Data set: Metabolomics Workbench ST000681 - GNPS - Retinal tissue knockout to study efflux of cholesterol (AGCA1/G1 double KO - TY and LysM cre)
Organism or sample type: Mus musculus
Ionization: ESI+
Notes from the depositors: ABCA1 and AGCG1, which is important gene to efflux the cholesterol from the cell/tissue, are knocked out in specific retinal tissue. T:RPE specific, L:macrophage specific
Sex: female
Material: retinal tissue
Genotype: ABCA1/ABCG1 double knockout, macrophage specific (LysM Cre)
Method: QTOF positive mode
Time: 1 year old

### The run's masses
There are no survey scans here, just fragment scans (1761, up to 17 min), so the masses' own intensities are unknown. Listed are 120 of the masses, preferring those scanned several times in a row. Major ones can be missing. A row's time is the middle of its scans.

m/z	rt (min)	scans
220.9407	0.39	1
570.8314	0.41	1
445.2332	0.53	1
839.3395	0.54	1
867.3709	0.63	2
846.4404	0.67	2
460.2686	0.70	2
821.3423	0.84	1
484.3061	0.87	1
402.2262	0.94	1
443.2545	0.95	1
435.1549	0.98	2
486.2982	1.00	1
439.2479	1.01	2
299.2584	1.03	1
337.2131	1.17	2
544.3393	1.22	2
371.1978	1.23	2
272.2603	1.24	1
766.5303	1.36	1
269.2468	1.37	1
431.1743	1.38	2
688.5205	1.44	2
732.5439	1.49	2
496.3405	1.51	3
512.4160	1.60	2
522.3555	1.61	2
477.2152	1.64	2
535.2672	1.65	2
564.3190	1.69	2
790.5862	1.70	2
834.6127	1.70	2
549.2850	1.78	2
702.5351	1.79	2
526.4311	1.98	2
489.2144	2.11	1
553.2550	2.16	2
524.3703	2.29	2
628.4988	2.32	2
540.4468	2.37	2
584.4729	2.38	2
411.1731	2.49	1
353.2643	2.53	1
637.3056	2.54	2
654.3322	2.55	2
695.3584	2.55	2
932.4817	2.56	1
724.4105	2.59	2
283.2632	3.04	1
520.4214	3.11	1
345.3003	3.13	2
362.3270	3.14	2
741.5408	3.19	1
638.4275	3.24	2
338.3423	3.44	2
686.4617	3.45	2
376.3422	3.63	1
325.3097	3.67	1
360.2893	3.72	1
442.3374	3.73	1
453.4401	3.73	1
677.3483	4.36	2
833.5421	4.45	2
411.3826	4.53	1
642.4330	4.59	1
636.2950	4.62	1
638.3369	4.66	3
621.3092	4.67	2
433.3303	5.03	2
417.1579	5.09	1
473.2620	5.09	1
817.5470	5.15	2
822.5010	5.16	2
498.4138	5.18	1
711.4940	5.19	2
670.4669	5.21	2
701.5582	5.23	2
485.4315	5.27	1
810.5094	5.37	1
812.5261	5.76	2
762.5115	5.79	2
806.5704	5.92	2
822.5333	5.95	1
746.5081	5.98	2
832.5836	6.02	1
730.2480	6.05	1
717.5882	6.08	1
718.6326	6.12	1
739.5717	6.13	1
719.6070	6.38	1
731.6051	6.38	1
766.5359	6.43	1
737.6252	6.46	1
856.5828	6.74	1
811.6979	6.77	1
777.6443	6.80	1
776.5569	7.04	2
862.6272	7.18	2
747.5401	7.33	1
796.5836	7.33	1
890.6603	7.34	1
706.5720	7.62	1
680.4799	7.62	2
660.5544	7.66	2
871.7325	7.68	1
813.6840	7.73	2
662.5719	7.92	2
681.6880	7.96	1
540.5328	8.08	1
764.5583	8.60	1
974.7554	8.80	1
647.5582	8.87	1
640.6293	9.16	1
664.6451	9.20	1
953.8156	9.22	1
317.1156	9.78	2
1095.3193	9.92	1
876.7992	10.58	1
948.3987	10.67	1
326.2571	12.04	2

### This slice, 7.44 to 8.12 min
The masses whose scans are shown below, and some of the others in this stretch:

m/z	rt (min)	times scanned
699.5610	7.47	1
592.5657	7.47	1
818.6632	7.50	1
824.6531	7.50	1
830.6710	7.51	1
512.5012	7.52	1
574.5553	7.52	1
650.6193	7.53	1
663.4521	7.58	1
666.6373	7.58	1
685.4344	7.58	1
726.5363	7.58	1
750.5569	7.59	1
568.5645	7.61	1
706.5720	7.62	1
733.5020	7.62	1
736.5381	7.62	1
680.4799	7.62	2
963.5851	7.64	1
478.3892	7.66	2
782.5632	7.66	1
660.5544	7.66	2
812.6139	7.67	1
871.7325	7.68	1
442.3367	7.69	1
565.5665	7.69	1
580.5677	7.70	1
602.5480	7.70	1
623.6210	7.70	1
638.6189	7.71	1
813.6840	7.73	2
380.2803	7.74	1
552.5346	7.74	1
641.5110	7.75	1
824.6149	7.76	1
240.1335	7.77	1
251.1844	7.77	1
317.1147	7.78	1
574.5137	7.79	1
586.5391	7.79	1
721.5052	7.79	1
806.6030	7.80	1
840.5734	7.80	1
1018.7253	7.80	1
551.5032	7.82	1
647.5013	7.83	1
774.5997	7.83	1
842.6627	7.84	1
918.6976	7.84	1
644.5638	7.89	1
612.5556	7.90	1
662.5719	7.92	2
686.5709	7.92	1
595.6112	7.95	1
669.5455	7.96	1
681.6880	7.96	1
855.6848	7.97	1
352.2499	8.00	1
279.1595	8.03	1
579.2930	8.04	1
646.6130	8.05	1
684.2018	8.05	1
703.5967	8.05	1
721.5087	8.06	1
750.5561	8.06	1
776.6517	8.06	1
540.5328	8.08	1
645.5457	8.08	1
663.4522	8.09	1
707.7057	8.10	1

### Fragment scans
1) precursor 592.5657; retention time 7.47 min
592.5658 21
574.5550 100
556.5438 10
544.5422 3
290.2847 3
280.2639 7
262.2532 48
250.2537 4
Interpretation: Tentatively the lipid Cer 38:2;O2 (C38H73NO3, [M+H]+).
Peak formulas, by exact mass:
250.2537 C17H32N+
262.2532 C18H32N+
280.2639 C18H34NO+
556.5438 C38H70NO+
574.5550 C38H72NO2+
592.5658 C38H74NO3+ (precursor)

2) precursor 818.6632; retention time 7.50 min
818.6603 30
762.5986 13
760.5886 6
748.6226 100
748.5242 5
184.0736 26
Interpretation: Ion C46H93NO8P+, likely [M+H]+ of C46H92NO8P; structure open.
Peak formulas, by exact mass:
184.0736 C5H15NO4P+
748.6226 C42H87NO7P+
760.5886 C42H83NO8P+
762.5986 C42H85NO8P+
818.6603 C46H93NO8P+ (precursor)

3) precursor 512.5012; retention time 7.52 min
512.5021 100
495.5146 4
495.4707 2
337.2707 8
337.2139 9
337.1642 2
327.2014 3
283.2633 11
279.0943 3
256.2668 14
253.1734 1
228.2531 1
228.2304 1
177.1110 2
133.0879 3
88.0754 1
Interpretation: Ion formula probably C32H66NO3+.

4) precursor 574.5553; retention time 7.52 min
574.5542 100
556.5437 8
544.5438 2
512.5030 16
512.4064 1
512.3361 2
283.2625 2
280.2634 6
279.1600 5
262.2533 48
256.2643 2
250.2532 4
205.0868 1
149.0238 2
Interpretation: Comes out with scan 1, and the two masses fit one molecule, C38H73NO3, as [M+H]+ there and [M+H-H2O]+ here. That would make the ion C38H72NO2+.
Peak formulas, by exact mass:
250.2532 C17H32N+
256.2643 C16H34NO+
262.2533 C18H32N+
280.2634 C18H34NO+
283.2625 C18H35O2+
556.5437 C38H70NO+
574.5542 C38H72NO2+ (precursor)

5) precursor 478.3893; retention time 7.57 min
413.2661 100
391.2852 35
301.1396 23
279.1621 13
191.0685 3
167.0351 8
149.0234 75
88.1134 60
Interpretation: Ion formula probably C29H52NO4+. The call may need more than this one scan.

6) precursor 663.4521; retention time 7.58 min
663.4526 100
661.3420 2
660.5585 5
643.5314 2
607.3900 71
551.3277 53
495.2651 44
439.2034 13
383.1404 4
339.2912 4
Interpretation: Level 2: Tris(2,4-di-tert-butylphenyl)phosphate | C42H63O4P | [M+H]+ | CC(C)(C)c1ccc(OP(=O)(Oc2ccc(C(C)(C)C)cc2C(C)(C)C)Oc2ccc(C(C)(C)C)cc2C(C)(C)C)c(C(C)(C)C)c1 No standard was run, so an isomer is possible.
Peak formulas, by exact mass:
383.1404 C22H24O4P+
439.2034 C26H32O4P+
495.2651 C30H40O4P+
551.3277 C34H48O4P+
607.3900 C38H56O4P+
663.4526 C42H64O4P+ (precursor)

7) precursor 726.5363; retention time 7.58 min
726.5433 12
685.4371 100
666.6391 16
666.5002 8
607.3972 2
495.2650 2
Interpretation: Composition C39H78NNaO7P+; not identified further. This ion alone may not settle the call. Some main peaks are unassigned, so the spectrum may be mixed.

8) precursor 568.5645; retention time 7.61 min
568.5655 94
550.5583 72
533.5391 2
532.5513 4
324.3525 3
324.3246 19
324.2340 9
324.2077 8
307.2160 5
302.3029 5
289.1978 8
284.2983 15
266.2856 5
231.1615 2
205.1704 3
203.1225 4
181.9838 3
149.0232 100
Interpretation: Composition C36H74NO3+; not identified further.

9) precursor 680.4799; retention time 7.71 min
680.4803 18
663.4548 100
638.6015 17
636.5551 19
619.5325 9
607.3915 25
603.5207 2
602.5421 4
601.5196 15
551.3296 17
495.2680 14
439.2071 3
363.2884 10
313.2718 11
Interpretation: Appears at about the same time as scan 6, and together they fit one molecule, C42H63O4P, as [M+H]+ there and [M+NH4]+ here. Tentatively Tris(2,4-di-tert-butylphenyl)phosphate, CC(C)(C)c1ccc(OP(=O)(Oc2ccc(C(C)(C)C)cc2C(C)(C)C)Oc2ccc(C(C)(C)C)cc2C(C)(C)C)c(C(C)(C)C)c1 (C42H63O4P, [M+NH4]+). Likely class: Organic phosphoric acids and derivatives.
Peak formulas, by exact mass:
495.2680 C30H40O4P+
551.3296 C34H48O4P+
601.5196 C42H67NO+•
607.3915 C38H56O4P+
663.4548 C42H64O4P+
680.4803 C42H67NO4P+ (precursor)
Ranked candidates for C42H63O4P [M+NH4]+:
Tris(2,4-di-tert-butylphenyl)phosphate, CC(C)(C)c1ccc(OP(=O)(Oc2ccc(C(C)(C)C)cc2C(C)(C)C)Oc2ccc(C(C)(C)C)cc2C(C)(C)C)c(C(C)(C)C)c1: 0.69
something else: 0.31

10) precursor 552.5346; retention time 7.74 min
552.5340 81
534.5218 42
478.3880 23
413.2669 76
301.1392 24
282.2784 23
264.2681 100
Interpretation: The fragments point to ceramide: Cer 18:1;O2/17:0, C35H69NO3, [M+H]+.
Peak formulas, by exact mass:
264.2681 C18H34N+
282.2784 C18H36NO+
552.5340 C35H70NO3+ (precursor)

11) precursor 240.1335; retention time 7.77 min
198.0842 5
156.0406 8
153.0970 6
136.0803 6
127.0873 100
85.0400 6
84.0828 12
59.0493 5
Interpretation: By mass alone: 127.0873 C6H11N2O+, 85.0400 C3H5N2O+, 59.0493 C3H7O+. Ranked ion formulas (unconfirmed): C11H18N3O3+ 0.48. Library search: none.

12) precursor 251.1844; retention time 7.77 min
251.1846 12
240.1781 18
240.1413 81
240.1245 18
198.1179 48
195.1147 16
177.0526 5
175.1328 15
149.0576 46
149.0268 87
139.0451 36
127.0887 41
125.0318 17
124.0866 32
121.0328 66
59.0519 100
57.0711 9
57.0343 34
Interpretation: By mass alone: 124.0866 C6H10N3+, 57.0711 C4H9+. No confident formula. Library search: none.

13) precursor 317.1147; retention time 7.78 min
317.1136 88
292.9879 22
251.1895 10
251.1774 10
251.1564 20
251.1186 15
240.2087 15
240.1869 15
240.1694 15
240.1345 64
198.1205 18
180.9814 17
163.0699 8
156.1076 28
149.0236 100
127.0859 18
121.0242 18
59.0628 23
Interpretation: Ion formula probably C16H22KO4+. This ion alone may not settle the call.

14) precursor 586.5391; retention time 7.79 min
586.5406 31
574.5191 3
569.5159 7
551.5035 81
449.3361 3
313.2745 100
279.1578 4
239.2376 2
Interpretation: [M+NH4]+ of DG 16:0_16:0, C35H68O5 (rule-based lipid annotation).
Peak formulas, by exact mass:
313.2745 C19H37O3+
551.5035 C35H67O4+
569.5159 C35H69O5+
586.5406 C35H72NO5+ (precursor)

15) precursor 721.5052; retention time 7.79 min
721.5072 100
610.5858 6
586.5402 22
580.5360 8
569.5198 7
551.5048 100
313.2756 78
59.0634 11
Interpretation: Ion formula probably C44H70N2O4P+. This ion alone may not settle the call.

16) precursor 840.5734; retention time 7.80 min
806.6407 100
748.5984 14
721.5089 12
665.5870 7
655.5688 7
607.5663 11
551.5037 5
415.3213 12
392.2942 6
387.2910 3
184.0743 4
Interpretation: Ion formula probably C46H83NO10P+. Some main peaks are unassigned, so the spectrum may be mixed.

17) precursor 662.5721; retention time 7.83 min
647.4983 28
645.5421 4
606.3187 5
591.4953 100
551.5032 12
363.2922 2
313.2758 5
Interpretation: Composition C41H76NO5+; not identified further. This scan alone may not settle the call.

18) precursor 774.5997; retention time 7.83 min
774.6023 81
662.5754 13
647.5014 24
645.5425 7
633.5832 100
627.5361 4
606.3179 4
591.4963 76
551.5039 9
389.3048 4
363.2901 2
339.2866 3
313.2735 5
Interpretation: phosphatidylethanolamine; PE 38:1; C43H84NO8P; [M+H]+.
Peak formulas, by exact mass:
313.2735 C19H37O3+
389.3048 C25H41O3+
551.5039 C35H67O4+
591.4963 C37H67O5+
633.5832 C41H77O4+
647.5014 C36H72O7P+
662.5754 C41H76NO5+
774.6023 C43H85NO8P+ (precursor)

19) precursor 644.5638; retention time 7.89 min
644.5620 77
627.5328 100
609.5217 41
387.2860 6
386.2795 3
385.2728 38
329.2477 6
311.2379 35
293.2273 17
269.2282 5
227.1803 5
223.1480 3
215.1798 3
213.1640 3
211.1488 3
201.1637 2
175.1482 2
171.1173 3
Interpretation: Ion formula probably C41H74NO4+.
Peak formulas, by exact mass:
227.1803 C17H23+
269.2282 C20H29+
293.2273 C22H29+
311.2379 C22H31O+
329.2477 C22H33O2+
609.5217 C41H69O3+
627.5328 C41H71O4+
644.5620 C41H74NO4+ (precursor)

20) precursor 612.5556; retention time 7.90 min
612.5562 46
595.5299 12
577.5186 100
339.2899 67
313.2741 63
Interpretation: Level 3: DG 16:0_18:1 | C37H70O5 | [M+NH4]+.
Peak formulas, by exact mass:
313.2741 C19H37O3+
339.2899 C21H39O3+
577.5186 C37H69O4+
595.5299 C37H71O5+
612.5562 C37H74NO5+ (precursor)

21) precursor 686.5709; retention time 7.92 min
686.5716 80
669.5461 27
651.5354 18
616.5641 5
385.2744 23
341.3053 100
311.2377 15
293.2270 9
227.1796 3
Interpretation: The fragments point to diacylglycerol: DG 18:0_22:6, C43H72O5, [M+NH4]+. Double-bond positions are not determined.
Peak formulas, by exact mass:
293.2270 C22H29+
311.2377 C22H31O+
341.3053 C21H41O3+
385.2744 C25H37O3+
616.5641 C40H74NO3+
651.5354 C43H71O4+
669.5461 C43H73O5+
686.5716 C43H76NO5+ (precursor)

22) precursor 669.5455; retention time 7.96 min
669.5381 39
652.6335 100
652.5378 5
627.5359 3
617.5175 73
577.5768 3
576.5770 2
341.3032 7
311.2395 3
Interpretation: Comes out with scan 21, and together they fit one molecule, C43H72O5, as [M+NH4]+ there and [M+H]+ here. The ion is then C43H73O5+.

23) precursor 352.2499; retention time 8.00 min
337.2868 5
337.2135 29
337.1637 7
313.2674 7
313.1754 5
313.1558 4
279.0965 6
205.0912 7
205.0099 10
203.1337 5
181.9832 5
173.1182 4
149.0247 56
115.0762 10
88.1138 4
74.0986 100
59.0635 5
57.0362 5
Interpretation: Ion formula probably C20H34NO4+. The call may need more than this one scan.

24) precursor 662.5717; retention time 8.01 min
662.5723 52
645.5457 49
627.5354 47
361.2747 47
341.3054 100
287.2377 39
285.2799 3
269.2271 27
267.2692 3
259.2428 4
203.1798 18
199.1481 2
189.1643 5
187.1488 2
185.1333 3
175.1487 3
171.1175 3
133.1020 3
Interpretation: The fragments point to diacylglycerol: DG 18:0_20:4, C41H72O5, [M+NH4]+.
Peak formulas, by exact mass:
189.1643 C14H21+
203.1798 C15H23+
259.2428 C19H31+
269.2271 C20H29+
287.2377 C20H31O+
341.3054 C21H41O3+
361.2747 C23H37O3+
627.5354 C41H71O4+
645.5457 C41H73O5+
662.5723 C41H76NO5+ (precursor)

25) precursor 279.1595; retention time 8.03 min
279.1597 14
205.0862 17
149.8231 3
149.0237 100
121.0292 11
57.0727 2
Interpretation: Ion C16H23O4+, likely [M+H]+ of C16H22O4; structure open. Likely class: Benzene and substituted derivatives.
Peak formulas, by exact mass:
121.0292 C7H5O2+
149.0237 C8H5O3+
205.0862 C12H13O3+
279.1597 C16H23O4+ (precursor)
Ranked candidates for C16H22O4 [M+H]+:
Octyl hydrogen phthalate, CCCCCCCCOC(=O)c1ccccc1C(=O)O: 0.44
Dibutyl phthalate, CCCCOC(=O)c1ccccc1C(=O)OCCCC: 0.11
Diisobutyl phthalate, CC(C)COC(=O)c1ccccc1C(=O)OCC(C)C: 0.03
something else: 0.42

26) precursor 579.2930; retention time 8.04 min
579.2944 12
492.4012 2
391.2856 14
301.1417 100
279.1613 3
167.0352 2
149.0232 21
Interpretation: Composition C32H44NaO8+; not identified further. Likely class: Benzene and substituted derivatives.
Peak formulas, by exact mass:
149.0232 C8H5O3+
301.1417 C16H22NaO4+
391.2856 C24H39O4+
579.2944 C32H44NaO8+ (precursor)

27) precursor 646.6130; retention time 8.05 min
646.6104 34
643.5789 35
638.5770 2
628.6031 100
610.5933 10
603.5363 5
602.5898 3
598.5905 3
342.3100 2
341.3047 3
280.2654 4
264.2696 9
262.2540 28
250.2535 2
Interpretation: Ion C42H80NO3+, likely [M+H]+ of C42H79NO3; structure open.
Peak formulas, by exact mass:
262.2540 C18H32N+
264.2696 C18H34N+
280.2654 C18H34NO+
610.5933 C42H76NO+
628.6031 C42H78NO2+
646.6104 C42H80NO3+ (precursor)

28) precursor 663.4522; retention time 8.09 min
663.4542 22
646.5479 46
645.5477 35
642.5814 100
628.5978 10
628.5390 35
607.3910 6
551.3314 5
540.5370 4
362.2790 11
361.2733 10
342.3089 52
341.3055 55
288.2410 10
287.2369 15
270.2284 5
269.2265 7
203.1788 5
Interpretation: Ion formula probably C42H64O4P+. The call may need more than this one scan. Some main peaks are unassigned, so the spectrum may be mixed.

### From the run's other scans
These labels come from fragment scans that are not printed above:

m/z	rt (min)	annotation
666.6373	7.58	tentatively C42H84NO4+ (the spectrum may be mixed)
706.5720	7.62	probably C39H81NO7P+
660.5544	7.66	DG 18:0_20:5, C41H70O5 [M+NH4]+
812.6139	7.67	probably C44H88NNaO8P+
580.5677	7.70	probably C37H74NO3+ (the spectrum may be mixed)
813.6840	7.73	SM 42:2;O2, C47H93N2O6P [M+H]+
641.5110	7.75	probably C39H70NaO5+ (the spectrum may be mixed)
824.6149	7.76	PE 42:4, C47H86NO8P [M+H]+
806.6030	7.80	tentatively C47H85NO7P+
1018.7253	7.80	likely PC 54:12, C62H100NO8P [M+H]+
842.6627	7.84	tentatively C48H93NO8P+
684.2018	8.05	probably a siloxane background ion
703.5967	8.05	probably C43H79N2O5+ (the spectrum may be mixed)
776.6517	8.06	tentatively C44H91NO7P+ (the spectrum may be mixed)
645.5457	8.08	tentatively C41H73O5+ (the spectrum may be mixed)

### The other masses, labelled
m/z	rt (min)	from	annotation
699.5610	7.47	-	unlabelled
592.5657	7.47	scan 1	tentatively Cer 38:2;O2, C38H73NO3 [M+H]+
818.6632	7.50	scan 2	probably C46H92NO8P [M+H]+
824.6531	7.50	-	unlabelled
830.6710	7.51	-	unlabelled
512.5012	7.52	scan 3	tentatively C32H66NO3+
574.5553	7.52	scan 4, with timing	probably [M+H-H2O]+ of the molecule that gives 592.5657 (tentatively Cer 38:2;O2)
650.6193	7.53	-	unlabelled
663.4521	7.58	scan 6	putatively Tris(2,4-di-tert-butylphenyl)phosphate, C42H63O4P [M+H]+, usually a lab contaminant
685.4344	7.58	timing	probably [M+Na]+ of the molecule that gives 663.4521 (putatively Tris(2,4-di-tert-butylphenyl)phosphate), usually a lab contaminant
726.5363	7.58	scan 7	probably C39H78NNaO7P+ (the spectrum may be mixed)
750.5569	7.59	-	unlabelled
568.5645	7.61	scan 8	probably C36H74NO3+
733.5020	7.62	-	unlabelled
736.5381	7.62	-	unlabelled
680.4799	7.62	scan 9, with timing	probably [M+NH4]+ of the molecule that gives 663.4521 (putatively Tris(2,4-di-tert-butylphenyl)phosphate), usually a lab contaminant
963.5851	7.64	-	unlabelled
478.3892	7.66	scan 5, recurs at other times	tentatively C29H52NO4+ (perhaps background, or a peak's tail)
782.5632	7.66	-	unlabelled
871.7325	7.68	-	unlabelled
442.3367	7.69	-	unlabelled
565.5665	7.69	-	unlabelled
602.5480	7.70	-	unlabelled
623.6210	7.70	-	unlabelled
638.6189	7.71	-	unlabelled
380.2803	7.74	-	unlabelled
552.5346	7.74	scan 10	Cer 18:1;O2/17:0, C35H69NO3 [M+H]+
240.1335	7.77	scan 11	unlabelled
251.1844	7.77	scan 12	unlabelled
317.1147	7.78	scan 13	tentatively C16H22KO4+
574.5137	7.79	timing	probably [M+Na]+ of the molecule that gives 552.5346 (Cer 18:1;O2/17:0)
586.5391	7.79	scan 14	DG 16:0_16:0, C35H68O5 [M+NH4]+
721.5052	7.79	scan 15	tentatively C44H70N2O4P+
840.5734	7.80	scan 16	tentatively C46H83NO10P+ (the spectrum may be mixed)
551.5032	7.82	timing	probably [M+H-H2O]+ of the molecule that gives 586.5391 (DG 16:0_16:0)
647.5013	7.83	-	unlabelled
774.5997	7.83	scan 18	PE 38:1, C43H84NO8P [M+H]+
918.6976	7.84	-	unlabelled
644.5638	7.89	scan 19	tentatively C41H74NO4+
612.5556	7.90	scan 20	DG 16:0_18:1, C37H70O5 [M+NH4]+
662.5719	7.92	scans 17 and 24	DG 18:0_20:4, C41H72O5 [M+NH4]+
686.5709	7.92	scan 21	DG 18:0_22:6, C43H72O5 [M+NH4]+
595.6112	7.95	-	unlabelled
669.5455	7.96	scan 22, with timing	probably [M+H]+ of the molecule that gives 686.5709 (DG 18:0_22:6)
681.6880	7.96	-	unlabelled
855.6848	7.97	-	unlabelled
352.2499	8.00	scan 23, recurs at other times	tentatively C20H34NO4+ (perhaps background, or a peak's tail)
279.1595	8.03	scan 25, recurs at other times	probably C16H22O4 [M+H]+ (perhaps background, or a peak's tail)
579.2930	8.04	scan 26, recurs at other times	C32H44NaO8+ (perhaps background, or a peak's tail)
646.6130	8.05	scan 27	probably C42H79NO3 [M+H]+
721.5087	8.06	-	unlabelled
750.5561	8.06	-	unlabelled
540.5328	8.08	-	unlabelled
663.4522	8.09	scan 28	tentatively C42H64O4P+ (the spectrum may be mixed)
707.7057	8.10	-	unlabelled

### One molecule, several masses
- At 7.47 min, 2 masses probably come from one molecule, tentatively Cer 38:2;O2 (C38H73NO3): 592.5657 [M+H]+ and 574.5553 [M+H-H2O]+.
- At 7.58 min, 3 masses probably come from one molecule, putatively Tris(2,4-di-tert-butylphenyl)phosphate (C42H63O4P), usually a lab contaminant: 663.4521 [M+H]+, 685.4344 [M+Na]+ and 680.4799 [M+NH4]+.
- At 7.74 min, 2 masses probably come from one molecule, Cer 18:1;O2/17:0 (C35H69NO3): 552.5346 [M+H]+ and 574.5137 [M+Na]+.
- At 7.79 min, 2 masses probably come from one molecule, DG 16:0_16:0 (C35H68O5): 586.5391 [M+NH4]+ and 551.5032 [M+H-H2O]+.
- At 7.92 min, 2 masses probably come from one molecule, DG 18:0_22:6 (C43H72O5): 686.5709 [M+NH4]+ and 669.5455 [M+H]+.